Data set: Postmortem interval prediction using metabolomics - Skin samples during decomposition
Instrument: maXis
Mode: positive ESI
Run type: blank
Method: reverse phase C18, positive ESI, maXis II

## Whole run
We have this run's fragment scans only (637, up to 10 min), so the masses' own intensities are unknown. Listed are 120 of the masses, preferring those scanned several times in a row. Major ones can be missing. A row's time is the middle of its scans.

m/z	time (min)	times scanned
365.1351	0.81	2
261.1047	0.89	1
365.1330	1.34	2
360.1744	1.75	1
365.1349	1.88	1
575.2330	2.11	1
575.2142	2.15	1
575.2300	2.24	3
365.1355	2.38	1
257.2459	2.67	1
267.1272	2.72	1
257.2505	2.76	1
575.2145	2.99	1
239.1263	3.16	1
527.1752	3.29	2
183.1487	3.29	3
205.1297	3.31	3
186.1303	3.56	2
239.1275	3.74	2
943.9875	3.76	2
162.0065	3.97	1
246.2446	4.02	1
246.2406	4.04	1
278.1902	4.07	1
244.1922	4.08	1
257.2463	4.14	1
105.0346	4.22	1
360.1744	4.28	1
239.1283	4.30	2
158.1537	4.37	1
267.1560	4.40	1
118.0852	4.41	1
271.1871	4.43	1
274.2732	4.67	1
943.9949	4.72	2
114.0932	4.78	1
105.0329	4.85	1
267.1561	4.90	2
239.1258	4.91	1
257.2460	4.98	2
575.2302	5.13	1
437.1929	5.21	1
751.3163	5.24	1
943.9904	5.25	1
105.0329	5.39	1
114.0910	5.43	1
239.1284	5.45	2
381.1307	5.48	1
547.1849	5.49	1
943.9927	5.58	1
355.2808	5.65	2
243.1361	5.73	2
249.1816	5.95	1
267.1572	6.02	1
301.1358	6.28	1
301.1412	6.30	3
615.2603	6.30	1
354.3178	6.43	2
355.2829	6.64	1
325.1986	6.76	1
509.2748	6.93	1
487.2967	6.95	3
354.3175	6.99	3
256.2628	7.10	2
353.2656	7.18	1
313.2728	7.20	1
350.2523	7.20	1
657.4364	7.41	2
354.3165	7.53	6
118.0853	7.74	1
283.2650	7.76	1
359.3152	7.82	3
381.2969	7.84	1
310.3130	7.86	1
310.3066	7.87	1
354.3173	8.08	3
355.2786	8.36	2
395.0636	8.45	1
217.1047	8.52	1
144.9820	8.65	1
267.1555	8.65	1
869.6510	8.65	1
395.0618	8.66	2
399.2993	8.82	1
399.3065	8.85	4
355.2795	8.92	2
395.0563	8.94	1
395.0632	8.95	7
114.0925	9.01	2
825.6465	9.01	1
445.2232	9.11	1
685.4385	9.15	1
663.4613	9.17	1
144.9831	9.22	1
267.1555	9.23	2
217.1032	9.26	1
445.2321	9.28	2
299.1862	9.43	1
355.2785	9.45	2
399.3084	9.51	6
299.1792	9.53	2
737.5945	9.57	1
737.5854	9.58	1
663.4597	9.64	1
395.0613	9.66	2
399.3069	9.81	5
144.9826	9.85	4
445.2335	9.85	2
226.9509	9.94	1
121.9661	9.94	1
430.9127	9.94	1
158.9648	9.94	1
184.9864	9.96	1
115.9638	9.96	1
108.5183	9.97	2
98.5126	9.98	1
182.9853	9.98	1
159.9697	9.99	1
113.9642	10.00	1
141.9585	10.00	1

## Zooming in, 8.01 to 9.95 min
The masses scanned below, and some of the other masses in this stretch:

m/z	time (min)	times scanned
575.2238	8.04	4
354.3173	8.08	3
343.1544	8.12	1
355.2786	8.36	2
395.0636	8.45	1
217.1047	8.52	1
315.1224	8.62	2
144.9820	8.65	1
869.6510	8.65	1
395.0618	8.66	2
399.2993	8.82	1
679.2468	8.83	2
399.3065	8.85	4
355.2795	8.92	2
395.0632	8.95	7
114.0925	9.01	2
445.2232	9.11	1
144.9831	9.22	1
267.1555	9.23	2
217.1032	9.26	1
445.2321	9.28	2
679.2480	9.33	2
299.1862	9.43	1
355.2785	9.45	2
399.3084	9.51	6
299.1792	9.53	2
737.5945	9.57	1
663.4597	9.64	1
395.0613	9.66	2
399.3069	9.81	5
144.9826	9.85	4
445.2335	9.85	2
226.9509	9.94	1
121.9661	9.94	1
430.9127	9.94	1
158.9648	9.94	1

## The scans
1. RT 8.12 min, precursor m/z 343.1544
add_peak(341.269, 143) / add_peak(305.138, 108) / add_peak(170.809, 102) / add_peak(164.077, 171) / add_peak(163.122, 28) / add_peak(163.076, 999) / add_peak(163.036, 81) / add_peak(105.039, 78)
[M+H]+ of C20H22O5; best candidate, uncertain: Di(propylene glycol) dibenzoate, CC(COCC(C)OC(=O)c1ccccc1)OC(=O)c1ccccc1. A better scan would help confirm this. Confidence 0.53.
Peak formulas, by exact mass: 163.076 C10H11O2+; 305.138 C17H21O5+ loss of C3H2
Candidates for C20H22O5 [M+H]+, with the chance of each: Di(propylene glycol) dibenzoate, CC(COCC(C)OC(=O)c1ccccc1)OC(=O)c1ccccc1: 0.53; 3-(3-benzoyloxypropoxy)propyl benzoate, O=C(OCCCOCCCOC(=O)c1ccccc1)c1ccccc1: 0.09; 2-(2-benzoyloxypropoxy)propyl benzoate, CC(COC(=O)c1ccccc1)OCC(C)OC(=O)c1ccccc1: 0.09; 3-(2-benzoyloxypropoxy)propyl benzoate, CC(COCCCOC(=O)c1ccccc1)OC(=O)c1ccccc1: 0.03; other: 0.26

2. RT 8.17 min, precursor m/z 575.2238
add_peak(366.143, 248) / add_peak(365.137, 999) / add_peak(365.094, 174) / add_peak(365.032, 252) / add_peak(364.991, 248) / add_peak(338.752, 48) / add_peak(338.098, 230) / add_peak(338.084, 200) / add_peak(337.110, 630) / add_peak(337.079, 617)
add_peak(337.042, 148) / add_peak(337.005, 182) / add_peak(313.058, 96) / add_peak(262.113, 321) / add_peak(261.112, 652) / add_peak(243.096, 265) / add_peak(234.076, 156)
Ion C31H36NaO9+, likely [M+Na]+ of C31H36O9; structure open. A better scan would help confirm this. Confidence 0.73.
Peak formulas, by exact mass: 313.058 C13H13O9+; 337.110 C20H17O5+

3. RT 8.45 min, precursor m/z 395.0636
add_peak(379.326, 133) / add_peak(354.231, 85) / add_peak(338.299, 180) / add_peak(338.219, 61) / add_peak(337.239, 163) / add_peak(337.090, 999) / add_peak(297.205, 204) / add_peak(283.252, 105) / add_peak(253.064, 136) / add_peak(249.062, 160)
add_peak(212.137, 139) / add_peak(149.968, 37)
Ranked ion formulas (unconfirmed): C15H15N4O7S+ 0.19. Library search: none.

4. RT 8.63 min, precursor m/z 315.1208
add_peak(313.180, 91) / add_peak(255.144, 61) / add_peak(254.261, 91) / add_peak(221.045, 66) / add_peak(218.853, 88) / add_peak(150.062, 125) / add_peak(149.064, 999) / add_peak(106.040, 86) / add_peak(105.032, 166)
Composition C18H19O5+; not identified further. A better scan would help confirm this. Some main peaks are unassigned, so the spectrum may be mixed.

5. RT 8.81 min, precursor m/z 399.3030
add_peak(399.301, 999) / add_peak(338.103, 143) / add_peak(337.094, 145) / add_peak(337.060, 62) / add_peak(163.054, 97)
Tentative composition C28H40Na+. Another ion of the same compound would help confirm this.

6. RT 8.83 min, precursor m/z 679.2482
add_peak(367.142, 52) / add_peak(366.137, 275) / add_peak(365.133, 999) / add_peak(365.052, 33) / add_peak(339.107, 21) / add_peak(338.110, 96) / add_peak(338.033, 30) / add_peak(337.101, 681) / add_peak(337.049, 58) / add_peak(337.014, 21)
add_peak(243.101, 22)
Ranked ion formulas (unconfirmed): C29H43O18+ 0.10. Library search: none.

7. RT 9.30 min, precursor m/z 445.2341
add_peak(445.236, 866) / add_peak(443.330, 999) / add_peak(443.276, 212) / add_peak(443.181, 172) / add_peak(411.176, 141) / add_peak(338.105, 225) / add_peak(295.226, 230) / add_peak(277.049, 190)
Tentative composition C20H39NaO7P+. A better scan would help confirm this. Some main peaks are unassigned, so the spectrum may be mixed.

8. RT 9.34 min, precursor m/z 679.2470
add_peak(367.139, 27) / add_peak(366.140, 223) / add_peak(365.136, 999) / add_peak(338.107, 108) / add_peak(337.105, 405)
Ranked ion formulas (unconfirmed): C29H43O18+ 0.10. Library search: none.

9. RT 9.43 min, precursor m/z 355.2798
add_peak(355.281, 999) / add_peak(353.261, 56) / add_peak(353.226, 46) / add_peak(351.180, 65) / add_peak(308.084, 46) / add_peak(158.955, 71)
Tentative composition C21H39O4+. A better scan would help confirm this.

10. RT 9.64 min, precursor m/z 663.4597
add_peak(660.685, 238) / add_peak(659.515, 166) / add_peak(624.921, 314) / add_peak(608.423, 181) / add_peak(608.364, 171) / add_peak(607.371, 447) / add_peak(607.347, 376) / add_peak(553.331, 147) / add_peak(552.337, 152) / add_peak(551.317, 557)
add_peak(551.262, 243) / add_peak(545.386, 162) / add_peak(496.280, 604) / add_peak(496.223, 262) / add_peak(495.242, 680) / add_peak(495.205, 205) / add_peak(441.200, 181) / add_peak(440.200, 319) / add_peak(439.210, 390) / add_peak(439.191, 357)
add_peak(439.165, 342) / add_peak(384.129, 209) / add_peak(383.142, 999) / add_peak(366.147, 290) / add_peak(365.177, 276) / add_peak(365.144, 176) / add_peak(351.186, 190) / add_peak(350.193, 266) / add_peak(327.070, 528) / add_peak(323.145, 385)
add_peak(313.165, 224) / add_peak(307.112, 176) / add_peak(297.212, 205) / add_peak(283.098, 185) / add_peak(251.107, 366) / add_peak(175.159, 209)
Tentative composition C42H64O4P+. A better scan would help confirm this. Some main peaks are unassigned, so the spectrum may be mixed.

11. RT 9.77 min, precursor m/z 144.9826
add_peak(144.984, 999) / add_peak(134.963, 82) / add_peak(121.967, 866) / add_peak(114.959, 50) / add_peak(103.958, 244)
Tentative composition C5H2N2NaS+.

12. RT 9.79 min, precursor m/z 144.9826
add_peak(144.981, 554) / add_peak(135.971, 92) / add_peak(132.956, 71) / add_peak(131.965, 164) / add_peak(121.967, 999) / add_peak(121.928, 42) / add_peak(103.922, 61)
Probably not a sample metabolite as such: chromium adduct ion, CrC2H7NO3+. Confidence 0.86.

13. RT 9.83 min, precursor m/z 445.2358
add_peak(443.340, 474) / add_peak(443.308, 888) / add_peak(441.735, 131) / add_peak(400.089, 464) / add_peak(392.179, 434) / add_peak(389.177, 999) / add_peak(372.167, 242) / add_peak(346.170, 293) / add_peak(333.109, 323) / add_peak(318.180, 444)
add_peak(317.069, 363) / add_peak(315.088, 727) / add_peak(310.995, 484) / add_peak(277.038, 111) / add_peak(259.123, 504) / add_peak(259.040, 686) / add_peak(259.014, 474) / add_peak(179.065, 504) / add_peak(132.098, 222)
Tentative composition C20H39NaO7P+. A better scan would help confirm this. Some main peaks are unassigned, so the spectrum may be mixed.

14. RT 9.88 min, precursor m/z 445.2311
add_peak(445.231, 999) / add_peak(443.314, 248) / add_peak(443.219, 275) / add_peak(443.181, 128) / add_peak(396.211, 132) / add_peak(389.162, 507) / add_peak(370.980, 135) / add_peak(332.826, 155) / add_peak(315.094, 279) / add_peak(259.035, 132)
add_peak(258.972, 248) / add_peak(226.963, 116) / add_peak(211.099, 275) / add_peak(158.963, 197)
Tentative composition C20H39NaO7P+. A better scan would help confirm this.

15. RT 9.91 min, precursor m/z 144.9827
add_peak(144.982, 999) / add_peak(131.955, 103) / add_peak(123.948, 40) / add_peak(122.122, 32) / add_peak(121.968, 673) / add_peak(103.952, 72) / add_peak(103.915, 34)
Tentative composition C5H2N2NaS+.

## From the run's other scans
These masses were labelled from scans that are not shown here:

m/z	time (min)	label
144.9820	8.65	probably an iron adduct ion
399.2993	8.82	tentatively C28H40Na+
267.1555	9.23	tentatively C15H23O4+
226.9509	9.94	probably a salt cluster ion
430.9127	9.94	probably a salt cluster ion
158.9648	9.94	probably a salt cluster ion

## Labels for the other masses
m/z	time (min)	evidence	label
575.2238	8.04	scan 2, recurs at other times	probably C31H36O9 [M+Na]+ (perhaps background, or a peak's tail)
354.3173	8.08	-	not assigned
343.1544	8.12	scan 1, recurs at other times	tentatively Di(propylene glycol) dibenzoate, C20H22O5 [M+H]+, usually a lab contaminant (perhaps background, or a peak's tail)
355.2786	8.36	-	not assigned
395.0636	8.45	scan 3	not assigned
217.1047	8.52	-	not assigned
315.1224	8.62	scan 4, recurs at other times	probably C18H19O5+ (the spectrum may be mixed) (perhaps background, or a peak's tail)
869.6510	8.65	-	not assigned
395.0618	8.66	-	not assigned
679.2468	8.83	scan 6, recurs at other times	not assigned (perhaps background, or a peak's tail)
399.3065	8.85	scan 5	tentatively C28H40Na+
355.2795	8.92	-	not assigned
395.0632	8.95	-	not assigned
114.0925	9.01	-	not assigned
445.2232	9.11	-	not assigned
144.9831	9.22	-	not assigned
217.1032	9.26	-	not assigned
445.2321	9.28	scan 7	tentatively C20H39NaO7P+ (the spectrum may be mixed)
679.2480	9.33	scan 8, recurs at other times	not assigned (perhaps background, or a peak's tail)
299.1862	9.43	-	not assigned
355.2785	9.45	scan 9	tentatively C21H39O4+
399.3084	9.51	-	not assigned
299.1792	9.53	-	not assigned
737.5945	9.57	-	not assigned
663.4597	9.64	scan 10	tentatively C42H64O4P+ (the spectrum may be mixed)
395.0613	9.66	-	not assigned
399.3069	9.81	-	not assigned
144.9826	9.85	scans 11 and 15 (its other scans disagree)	tentatively C5H2N2NaS+
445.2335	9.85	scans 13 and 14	tentatively C20H39NaO7P+ (the spectrum may be mixed)
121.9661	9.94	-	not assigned